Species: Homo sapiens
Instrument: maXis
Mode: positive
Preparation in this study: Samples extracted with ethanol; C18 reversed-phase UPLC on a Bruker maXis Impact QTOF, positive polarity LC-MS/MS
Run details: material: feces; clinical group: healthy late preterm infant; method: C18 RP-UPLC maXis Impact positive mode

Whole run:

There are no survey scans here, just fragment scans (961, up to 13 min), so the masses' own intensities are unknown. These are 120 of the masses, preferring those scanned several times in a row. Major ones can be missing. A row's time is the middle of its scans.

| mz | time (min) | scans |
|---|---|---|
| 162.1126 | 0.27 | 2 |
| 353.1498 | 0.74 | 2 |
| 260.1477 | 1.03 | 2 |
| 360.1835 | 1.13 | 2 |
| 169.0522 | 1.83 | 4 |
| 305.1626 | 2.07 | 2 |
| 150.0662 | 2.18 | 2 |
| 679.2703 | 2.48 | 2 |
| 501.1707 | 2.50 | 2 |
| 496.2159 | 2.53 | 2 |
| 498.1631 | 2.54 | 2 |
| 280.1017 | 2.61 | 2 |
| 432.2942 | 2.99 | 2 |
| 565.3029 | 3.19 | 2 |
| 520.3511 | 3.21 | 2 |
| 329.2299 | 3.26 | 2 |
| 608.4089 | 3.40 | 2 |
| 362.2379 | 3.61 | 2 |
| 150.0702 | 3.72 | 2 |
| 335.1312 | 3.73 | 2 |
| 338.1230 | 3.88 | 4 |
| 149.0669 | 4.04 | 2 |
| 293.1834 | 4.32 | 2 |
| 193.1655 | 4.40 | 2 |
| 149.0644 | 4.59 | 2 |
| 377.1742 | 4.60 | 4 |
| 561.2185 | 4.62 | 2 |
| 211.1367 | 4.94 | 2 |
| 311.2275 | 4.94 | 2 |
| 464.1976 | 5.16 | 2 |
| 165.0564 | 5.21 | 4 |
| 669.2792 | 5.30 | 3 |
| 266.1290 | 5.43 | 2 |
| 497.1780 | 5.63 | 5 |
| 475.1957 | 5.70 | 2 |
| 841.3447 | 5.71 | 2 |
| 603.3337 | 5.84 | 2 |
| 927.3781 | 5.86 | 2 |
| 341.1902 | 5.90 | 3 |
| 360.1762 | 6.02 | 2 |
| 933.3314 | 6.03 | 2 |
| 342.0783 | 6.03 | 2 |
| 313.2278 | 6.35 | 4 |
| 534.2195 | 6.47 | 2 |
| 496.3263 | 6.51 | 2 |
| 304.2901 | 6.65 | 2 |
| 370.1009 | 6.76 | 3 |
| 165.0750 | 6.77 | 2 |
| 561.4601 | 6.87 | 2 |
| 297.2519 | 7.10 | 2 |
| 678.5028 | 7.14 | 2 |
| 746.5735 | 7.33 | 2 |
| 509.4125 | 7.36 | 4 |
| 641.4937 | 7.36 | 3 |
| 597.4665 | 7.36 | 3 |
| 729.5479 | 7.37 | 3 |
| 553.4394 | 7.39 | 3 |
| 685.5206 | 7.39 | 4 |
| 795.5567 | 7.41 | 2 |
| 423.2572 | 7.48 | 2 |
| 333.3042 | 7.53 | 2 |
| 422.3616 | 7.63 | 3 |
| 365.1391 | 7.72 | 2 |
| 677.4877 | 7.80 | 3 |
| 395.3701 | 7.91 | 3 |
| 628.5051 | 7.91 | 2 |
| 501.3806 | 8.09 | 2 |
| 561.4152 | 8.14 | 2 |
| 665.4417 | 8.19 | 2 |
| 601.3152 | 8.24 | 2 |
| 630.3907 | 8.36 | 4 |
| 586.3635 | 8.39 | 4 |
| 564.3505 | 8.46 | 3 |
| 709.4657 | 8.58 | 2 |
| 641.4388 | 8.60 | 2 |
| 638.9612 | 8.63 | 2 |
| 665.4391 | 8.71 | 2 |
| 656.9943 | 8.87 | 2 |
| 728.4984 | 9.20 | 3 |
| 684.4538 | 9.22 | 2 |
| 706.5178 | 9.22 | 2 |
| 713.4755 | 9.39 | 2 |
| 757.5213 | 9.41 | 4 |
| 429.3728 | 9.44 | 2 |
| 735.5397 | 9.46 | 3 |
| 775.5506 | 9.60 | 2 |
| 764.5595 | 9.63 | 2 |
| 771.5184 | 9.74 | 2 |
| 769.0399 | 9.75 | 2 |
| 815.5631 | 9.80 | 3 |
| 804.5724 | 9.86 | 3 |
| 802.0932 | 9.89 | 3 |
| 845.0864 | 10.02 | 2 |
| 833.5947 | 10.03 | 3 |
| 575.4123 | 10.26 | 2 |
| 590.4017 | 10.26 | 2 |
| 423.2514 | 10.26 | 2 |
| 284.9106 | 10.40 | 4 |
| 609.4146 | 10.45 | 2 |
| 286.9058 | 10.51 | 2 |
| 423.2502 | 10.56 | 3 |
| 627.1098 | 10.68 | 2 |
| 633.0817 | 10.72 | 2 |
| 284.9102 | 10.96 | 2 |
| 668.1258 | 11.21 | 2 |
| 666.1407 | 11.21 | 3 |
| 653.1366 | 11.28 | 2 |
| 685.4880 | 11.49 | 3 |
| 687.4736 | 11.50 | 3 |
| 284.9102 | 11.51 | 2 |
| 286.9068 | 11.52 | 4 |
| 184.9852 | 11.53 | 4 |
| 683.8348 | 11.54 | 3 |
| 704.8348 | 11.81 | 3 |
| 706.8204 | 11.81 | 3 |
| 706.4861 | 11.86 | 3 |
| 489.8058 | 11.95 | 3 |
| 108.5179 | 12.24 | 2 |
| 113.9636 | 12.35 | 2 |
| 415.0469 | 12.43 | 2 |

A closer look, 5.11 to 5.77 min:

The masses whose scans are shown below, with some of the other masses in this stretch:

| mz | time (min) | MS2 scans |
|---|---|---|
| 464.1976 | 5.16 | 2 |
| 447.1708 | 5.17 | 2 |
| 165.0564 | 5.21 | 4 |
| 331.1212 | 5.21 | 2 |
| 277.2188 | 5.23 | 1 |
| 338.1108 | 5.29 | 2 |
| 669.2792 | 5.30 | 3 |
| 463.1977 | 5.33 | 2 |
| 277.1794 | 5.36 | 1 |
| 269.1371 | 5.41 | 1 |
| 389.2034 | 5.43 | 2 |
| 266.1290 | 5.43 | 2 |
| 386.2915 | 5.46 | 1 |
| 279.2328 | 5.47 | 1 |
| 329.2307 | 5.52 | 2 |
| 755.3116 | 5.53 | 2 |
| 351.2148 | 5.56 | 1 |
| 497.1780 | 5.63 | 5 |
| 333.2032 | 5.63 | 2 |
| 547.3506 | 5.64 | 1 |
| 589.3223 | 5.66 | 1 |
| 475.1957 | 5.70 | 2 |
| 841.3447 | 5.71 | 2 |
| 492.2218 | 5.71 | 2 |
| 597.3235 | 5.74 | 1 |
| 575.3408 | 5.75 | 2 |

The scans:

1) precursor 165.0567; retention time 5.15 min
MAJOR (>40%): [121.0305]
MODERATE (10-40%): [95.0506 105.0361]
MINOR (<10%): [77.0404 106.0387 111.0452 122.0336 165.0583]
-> Composition C9H9O3+; not identified further.
Peak assignments: m/z 121.0305 C7H5O2+ | m/z 111.0452 C6H7O2+ | m/z 95.0506 C6H7O+ | m/z 77.0404 C6H5+

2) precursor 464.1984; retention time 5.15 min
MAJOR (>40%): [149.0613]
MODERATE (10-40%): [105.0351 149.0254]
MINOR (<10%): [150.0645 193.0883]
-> Likely formula C23H26O9 ([M+NH4]+, ion C23H30NO9+). Likely class: Benzene and substituted derivatives.
Possible structures for C23H26O9 [M+NH4]+ (probability): O=C(OCCOCCOC(=O)c1ccccc1C(=O)OCCOCCO)c1ccccc1 (in silico): 0.23 | not listed: 0.77
Peak assignments: m/z 149.0613 C9H9O2+ | m/z 149.0254 C8H5O3+ | m/z 105.0351 C7H5O+

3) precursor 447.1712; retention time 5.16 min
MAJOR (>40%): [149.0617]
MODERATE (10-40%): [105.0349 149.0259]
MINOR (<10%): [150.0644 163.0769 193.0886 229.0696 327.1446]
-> Comes out with scan 2, and the two masses fit one molecule, C23H26O9, as [M+NH4]+ there and [M+H]+ here. The ion is then C23H27O9+.
Peak assignments: m/z 327.1446 C16H23O7+ | m/z 229.0696 C10H13O6+ | m/z 193.0886 C11H13O3+ | m/z 163.0769 C10H11O2+ | m/z 149.0617 C9H9O2+ | m/z 105.0349 C7H5O+

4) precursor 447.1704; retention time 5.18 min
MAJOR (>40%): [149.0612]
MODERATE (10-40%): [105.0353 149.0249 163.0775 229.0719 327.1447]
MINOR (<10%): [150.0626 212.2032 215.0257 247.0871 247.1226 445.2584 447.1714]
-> Elutes with scan 2, and together they fit one molecule, C23H26O9, as [M+NH4]+ there and [M+H]+ here. So this ion is probably C23H27O9+.
Peak assignments: m/z 327.1447 C16H23O7+ | m/z 229.0719 C10H13O6+ | m/z 163.0775 C10H11O2+ | m/z 149.0612 C9H9O2+ | m/z 149.0249 C8H5O3+ | m/z 105.0353 C7H5O+

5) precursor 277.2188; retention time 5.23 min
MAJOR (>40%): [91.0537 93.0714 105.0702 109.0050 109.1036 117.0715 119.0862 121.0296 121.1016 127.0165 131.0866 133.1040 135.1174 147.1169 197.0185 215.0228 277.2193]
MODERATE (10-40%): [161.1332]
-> Composition C18H29O2+; not identified further.
Peak assignments: m/z 277.2193 C18H29O2+ (precursor) | m/z 161.1332 C12H17+ | m/z 147.1169 C11H15+ | m/z 135.1174 C10H15+ | m/z 131.0866 C10H11+ | m/z 121.1016 C9H13+ | m/z 121.0296 C7H5O2+ | m/z 119.0862 C9H11+ | m/z 117.0715 C9H9+ | m/z 105.0702 C8H9+ | m/z 93.0714 C7H9+ | m/z 91.0537 C7H7+

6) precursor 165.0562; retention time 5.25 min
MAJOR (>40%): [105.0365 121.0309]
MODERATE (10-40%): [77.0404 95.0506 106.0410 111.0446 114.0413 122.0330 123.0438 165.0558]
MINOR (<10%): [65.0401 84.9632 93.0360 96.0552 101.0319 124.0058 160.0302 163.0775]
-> Composition C9H9O3+; not identified further. Much of the strong signal is not assigned to this ion.

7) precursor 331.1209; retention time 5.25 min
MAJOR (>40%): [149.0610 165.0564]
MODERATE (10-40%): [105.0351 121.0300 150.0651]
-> Likely formula C18H18O6 ([M+H]+, ion C18H19O6+). Likely class: Benzene and substituted derivatives. A better scan would help confirm this.
Possible structures for C18H18O6 [M+H]+ (probability): O=C(OCCOCCOC(=O)c1ccc(O)cc1)c1ccccc1 (in silico): 0.14 | O=C(OCCOCCOC(=O)c1ccccc1O)c1ccccc1 (in silico): 0.05 | not listed: 0.81
Peak assignments: m/z 165.0564 C9H9O3+ | m/z 149.0610 C9H9O2+ | m/z 121.0300 C7H5O2+ | m/z 105.0351 C7H5O+

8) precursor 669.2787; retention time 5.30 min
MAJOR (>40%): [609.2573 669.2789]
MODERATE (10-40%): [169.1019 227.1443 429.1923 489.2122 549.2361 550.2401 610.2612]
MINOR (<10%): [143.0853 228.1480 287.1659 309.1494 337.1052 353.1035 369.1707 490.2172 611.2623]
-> Tentative composition C30H46NaO15+.
Peak assignments: m/z 669.2789 C30H46NaO15+ (precursor) | m/z 489.2122 C24H34NaO9+ | m/z 369.1707 C20H26NaO5+ | m/z 287.1659 C18H23O3+ | m/z 227.1443 C16H19O+ | m/z 169.1019 C13H13+ | m/z 143.0853 C11H11+

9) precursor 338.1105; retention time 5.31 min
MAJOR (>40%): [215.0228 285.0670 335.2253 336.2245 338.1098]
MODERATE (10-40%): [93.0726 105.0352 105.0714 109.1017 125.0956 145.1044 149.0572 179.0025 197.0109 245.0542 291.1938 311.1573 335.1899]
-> Tentative composition C18H18NaO5+. What was isolated is the M+1 isotope of that ion.

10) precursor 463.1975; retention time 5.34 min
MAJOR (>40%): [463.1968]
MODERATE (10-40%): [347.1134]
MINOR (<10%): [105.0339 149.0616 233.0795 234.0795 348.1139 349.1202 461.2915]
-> Tentative composition C22H32NaO9+.
Peak assignments: m/z 463.1968 C22H32NaO9+ (precursor) | m/z 347.1134 C16H20NaO7+ | m/z 149.0616 C9H9O2+ | m/z 105.0339 C7H5O+

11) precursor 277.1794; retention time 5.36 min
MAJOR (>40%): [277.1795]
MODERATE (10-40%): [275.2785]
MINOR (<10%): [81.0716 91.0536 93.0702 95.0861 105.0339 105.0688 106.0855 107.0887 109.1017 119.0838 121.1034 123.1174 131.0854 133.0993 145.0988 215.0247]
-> Tentative composition C17H25O3+. A better scan would help confirm this.

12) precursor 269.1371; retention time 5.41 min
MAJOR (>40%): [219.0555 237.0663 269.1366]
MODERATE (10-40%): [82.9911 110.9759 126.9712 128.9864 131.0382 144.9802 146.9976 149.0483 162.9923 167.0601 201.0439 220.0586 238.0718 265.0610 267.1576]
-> Likely calcium adduct ion: CaC8H25N2O5+.

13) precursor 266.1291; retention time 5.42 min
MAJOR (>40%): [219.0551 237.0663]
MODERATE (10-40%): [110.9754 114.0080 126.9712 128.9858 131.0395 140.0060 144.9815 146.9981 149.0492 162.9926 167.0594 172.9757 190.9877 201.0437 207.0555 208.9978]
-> Neutral losses: C3H9N to 207.0555.

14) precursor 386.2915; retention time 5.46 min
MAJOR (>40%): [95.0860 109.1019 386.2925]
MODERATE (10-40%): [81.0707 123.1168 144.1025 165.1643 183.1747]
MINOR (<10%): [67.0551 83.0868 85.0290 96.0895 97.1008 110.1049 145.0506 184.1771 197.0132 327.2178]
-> Likely formula C21H39NO5 ([M+H]+, ion C21H40NO5+).
Peak assignments: m/z 386.2925 C21H40NO5+ (precursor) | m/z 327.2178 C18H31O5+ | m/z 183.1747 C12H23O+ | m/z 165.1643 C12H21+ | m/z 145.0506 C6H9O4+ | m/z 144.1025 C7H14NO2+ | m/z 123.1168 C9H15+ | m/z 109.1019 C8H13+ | m/z 97.1008 C7H13+ | m/z 95.0860 C7H11+ | m/z 85.0290 C4H5O2+ | m/z 83.0868 C6H11+ | m/z 81.0707 C6H9+ | m/z 67.0551 C5H7+

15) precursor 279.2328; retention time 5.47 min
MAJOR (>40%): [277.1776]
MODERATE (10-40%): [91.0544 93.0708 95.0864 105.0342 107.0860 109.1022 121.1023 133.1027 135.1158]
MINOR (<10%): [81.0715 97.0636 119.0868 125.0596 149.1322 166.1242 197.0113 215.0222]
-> Likely formula C18H30O2 ([M+H]+, ion C18H31O2+).
Peak assignments: m/z 149.1322 C11H17+ | m/z 135.1158 C10H15+ | m/z 133.1027 C10H13+ | m/z 125.0596 C7H9O2+ | m/z 121.1023 C9H13+ | m/z 119.0868 C9H11+ | m/z 109.1022 C8H13+ | m/z 107.0860 C8H11+ | m/z 105.0342 C7H5O+ | m/z 97.0636 C6H9O+ | m/z 95.0864 C7H11+ | m/z 93.0708 C7H9+ | m/z 91.0544 C7H7+ | m/z 81.0715 C6H9+

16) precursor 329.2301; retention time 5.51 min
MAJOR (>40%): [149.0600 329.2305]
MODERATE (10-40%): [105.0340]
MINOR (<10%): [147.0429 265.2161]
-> Tentative composition C18H33O5+. Another ion of the same compound would help confirm this.
Peak assignments: m/z 329.2305 C18H33O5+ (precursor) | m/z 265.2161 C17H29O2+ | m/z 149.0600 C9H9O2+ | m/z 147.0429 C9H7O2+ | m/z 105.0340 C7H5O+

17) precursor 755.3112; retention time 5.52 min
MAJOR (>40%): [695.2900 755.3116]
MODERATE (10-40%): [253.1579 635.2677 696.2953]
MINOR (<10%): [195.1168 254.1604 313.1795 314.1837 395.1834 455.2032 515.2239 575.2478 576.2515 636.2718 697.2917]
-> Neutral losses: C2H4O2 to 695.2900, C6H12O6 to 575.2478.

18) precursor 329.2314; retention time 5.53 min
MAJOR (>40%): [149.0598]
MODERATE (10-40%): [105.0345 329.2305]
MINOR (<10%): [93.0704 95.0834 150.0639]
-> Composition C18H33O5+; not identified further. Another ion of the same compound would help confirm this.
Peak assignments: m/z 329.2305 C18H33O5+ (precursor) | m/z 149.0598 C9H9O2+ | m/z 105.0345 C7H5O+ | m/z 93.0704 C7H9+

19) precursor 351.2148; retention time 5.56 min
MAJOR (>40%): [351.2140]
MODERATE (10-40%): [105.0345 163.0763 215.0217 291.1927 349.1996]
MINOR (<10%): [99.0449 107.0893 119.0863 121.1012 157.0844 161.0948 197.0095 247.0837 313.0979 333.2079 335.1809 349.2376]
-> Composition C20H31O5+; not identified further. A better scan would help confirm this.
Peak assignments: m/z 351.2140 C20H31O5+ (precursor) | m/z 333.2079 C20H29O4+ | m/z 291.1927 C18H27O3+ | m/z 163.0763 C10H11O2+ | m/z 161.0948 C11H13O+ | m/z 157.0844 C8H13O3+ | m/z 121.1012 C9H13+ | m/z 119.0863 C9H11+ | m/z 105.0345 C7H5O+ | m/z 99.0449 C5H7O2+

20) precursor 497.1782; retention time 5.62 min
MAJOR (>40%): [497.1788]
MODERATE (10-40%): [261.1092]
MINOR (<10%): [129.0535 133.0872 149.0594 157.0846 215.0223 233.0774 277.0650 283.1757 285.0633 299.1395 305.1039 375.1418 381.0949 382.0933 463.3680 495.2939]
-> Likely formula C25H30O9 ([M+Na]+, ion C25H30NaO9+). Likely class: Benzene and substituted derivatives.
Peak assignments: m/z 497.1788 C25H30NaO9+ (precursor) | m/z 381.0949 C19H18NaO7+ | m/z 305.1039 C16H17O6+ | m/z 299.1395 C20H20NaO+ | m/z 285.0633 C12H13O8+ | m/z 261.1092 C13H18NaO4+ | m/z 233.0774 C11H14NaO4+ | m/z 133.0872 C6H13O3+

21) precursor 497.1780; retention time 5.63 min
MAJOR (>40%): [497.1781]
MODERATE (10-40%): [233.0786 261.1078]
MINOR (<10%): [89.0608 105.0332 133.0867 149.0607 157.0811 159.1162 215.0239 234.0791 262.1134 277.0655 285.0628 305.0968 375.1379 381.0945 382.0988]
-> Likely formula C25H30O9 ([M+Na]+, ion C25H30NaO9+). Likely class: Benzene and substituted derivatives.
Peak assignments: m/z 497.1781 C25H30NaO9+ (precursor) | m/z 381.0945 C19H18NaO7+ | m/z 375.1379 C18H24NaO7+ | m/z 305.0968 C14H18NaO6+ | m/z 285.0628 C12H13O8+ | m/z 277.0655 C12H14NaO6+ | m/z 261.1078 C13H18NaO4+ | m/z 149.0607 C9H9O2+ | m/z 133.0867 C6H13O3+ | m/z 89.0608 C4H9O2+

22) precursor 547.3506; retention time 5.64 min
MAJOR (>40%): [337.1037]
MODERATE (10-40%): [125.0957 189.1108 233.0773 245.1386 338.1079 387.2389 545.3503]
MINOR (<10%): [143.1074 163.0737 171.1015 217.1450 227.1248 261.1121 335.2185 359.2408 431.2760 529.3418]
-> Tentative composition C28H51O10+. A better scan would help confirm this. Much of the strong signal is not assigned to this ion.

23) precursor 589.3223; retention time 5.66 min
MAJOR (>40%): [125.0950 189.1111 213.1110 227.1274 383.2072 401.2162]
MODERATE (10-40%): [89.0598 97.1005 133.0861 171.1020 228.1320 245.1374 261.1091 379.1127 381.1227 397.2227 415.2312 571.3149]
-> Tentative composition C29H49O12+.
Peak assignments: m/z 571.3149 C29H47O11+ | m/z 415.2312 C21H35O8+ | m/z 401.2162 C20H33O8+ | m/z 397.2227 C21H33O7+ | m/z 383.2072 C20H31O7+ | m/z 245.1374 C12H21O5+ | m/z 227.1274 C12H19O4+ | m/z 213.1110 C11H17O4+ | m/z 189.1111 C9H17O4+ | m/z 171.1020 C9H15O3+ | m/z 133.0861 C6H13O3+ | m/z 125.0950 C8H13O+ | m/z 97.1005 C7H13+ | m/z 89.0598 C4H9O2+

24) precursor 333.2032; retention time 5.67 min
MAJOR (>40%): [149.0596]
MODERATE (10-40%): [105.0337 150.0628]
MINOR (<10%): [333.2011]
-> Tentative composition C20H29O4+. A better scan would help confirm this.
Peak assignments: m/z 149.0596 C9H9O2+ | m/z 105.0337 C7H5O+

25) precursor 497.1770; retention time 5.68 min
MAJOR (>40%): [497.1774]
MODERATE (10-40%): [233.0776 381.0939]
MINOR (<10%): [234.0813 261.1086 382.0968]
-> Likely formula C25H30O9 ([M+Na]+, ion C25H30NaO9+).
Peak assignments: m/z 497.1774 C25H30NaO9+ (precursor) | m/z 381.0939 C19H18NaO7+ | m/z 261.1086 C13H18NaO4+ | m/z 233.0776 C11H14NaO4+

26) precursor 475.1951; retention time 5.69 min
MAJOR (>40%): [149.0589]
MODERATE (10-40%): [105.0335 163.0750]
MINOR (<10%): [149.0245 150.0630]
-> Elutes with scan 20, and the two masses fit one molecule, C25H30O9, as [M+Na]+ there and [M+H]+ here. The ion is then C25H31O9+.
Peak assignments: m/z 163.0750 C10H11O2+ | m/z 149.0589 C9H9O2+ | m/z 149.0245 C8H5O3+ | m/z 105.0335 C7H5O+

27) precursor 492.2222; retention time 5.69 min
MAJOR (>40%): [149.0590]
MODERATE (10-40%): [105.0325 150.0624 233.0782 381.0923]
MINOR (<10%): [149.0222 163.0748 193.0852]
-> Appears at about the same time as scan 20, and the two masses fit one molecule, C25H30O9, as [M+Na]+ there and [M+NH4]+ here. The ion is then C25H34NO9+.
Peak assignments: m/z 193.0852 C11H13O3+ | m/z 163.0748 C10H11O2+ | m/z 149.0590 C9H9O2+ | m/z 149.0222 C8H5O3+ | m/z 105.0325 C7H5O+

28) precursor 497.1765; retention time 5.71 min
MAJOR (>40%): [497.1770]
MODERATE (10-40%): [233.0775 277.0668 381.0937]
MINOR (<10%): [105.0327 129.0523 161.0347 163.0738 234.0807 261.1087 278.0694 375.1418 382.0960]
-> Likely formula C25H30O9 ([M+Na]+, ion C25H30NaO9+). Likely class: Benzene and substituted derivatives.
Peak assignments: m/z 497.1770 C25H30NaO9+ (precursor) | m/z 381.0937 C19H18NaO7+ | m/z 277.0668 C12H14NaO6+ | m/z 261.1087 C13H18NaO4+ | m/z 233.0775 C11H14NaO4+ | m/z 129.0523 C4H10NaO3+

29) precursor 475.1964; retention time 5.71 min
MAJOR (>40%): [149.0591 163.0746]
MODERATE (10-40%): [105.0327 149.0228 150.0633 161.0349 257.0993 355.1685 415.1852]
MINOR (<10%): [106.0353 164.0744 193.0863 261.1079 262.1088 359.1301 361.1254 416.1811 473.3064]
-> Appears at about the same time as scan 20, and together they fit one molecule, C25H30O9, as [M+Na]+ there and [M+H]+ here. The ion is then C25H31O9+.
Peak assignments: m/z 361.1254 C19H21O7+ | m/z 257.0993 C19H13O+ | m/z 193.0863 C11H13O3+ | m/z 163.0746 C10H11O2+ | m/z 149.0591 C9H9O2+ | m/z 149.0228 C8H5O3+ | m/z 105.0327 C7H5O+

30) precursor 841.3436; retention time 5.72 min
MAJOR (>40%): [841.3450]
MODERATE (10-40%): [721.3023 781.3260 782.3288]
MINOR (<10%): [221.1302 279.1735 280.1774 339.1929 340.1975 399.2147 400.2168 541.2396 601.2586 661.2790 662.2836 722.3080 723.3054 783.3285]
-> Neutral losses: C2H4O2 to 781.3260, C6H12O6 to 661.2790.

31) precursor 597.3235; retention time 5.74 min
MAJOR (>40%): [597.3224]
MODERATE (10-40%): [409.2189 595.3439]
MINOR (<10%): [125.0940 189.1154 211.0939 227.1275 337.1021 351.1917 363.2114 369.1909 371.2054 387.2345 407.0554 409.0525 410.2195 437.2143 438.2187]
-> Tentative composition C29H50NaO11+.
Peak assignments: m/z 597.3224 C29H50NaO11+ (precursor) | m/z 437.2143 C21H34NaO8+ | m/z 363.2114 C19H32NaO5+ | m/z 211.0939 C9H16NaO4+ | m/z 125.0940 C6H14NaO+

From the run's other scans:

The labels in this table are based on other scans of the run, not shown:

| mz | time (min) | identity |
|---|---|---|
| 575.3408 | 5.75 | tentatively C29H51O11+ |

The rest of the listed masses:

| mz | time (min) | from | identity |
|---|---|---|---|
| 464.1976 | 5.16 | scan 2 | probably C23H26O9 [M+NH4]+ |
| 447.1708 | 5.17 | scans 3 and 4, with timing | probably [M+H]+ of the molecule that gives 464.1976 (C23H26O9) |
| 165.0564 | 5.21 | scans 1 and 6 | C9H9O3+ |
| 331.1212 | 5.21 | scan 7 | probably C18H18O6 [M+H]+ |
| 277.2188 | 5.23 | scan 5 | C18H29O2+ |
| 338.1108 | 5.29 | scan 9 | perhaps an isotope peak of C18H18NaO5+ |
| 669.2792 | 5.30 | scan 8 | tentatively C30H46NaO15+ |
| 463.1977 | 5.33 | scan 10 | tentatively C22H32NaO9+ |
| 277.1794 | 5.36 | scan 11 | tentatively C17H25O3+ |
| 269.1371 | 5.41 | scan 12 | probably a calcium adduct ion |
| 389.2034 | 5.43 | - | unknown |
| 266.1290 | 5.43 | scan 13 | unknown |
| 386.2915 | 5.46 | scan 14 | probably C21H39NO5 [M+H]+ |
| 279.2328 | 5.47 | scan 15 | probably C18H30O2 [M+H]+ |
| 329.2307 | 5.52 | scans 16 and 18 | tentatively C18H33O5+ |
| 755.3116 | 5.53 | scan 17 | unknown |
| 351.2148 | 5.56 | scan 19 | probably C20H31O5+ |
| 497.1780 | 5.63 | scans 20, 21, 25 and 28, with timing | probably [M+Na]+ of the molecule that gives 475.1957 (C25H30O9) |
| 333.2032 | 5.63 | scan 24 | tentatively C20H29O4+ |
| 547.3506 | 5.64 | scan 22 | tentatively C28H51O10+ (the spectrum may be mixed) |
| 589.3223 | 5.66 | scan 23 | tentatively C29H49O12+ |
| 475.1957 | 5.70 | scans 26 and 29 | probably C25H30O9 [M+H]+ |
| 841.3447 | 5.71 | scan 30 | unknown |
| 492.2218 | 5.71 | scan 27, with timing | probably [M+NH4]+ of the molecule that gives 475.1957 (C25H30O9) |
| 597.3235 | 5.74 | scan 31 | tentatively C29H50NaO11+ |

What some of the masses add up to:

- At 5.16 min, 2 masses probably come from one molecule, C23H26O9: 464.1976 [M+NH4]+ and 447.1708 [M+H]+.
- At 5.70 min, 3 masses probably come from one molecule, C25H30O9: 475.1957 [M+H]+, 497.1780 [M+Na]+ and 492.2218 [M+NH4]+.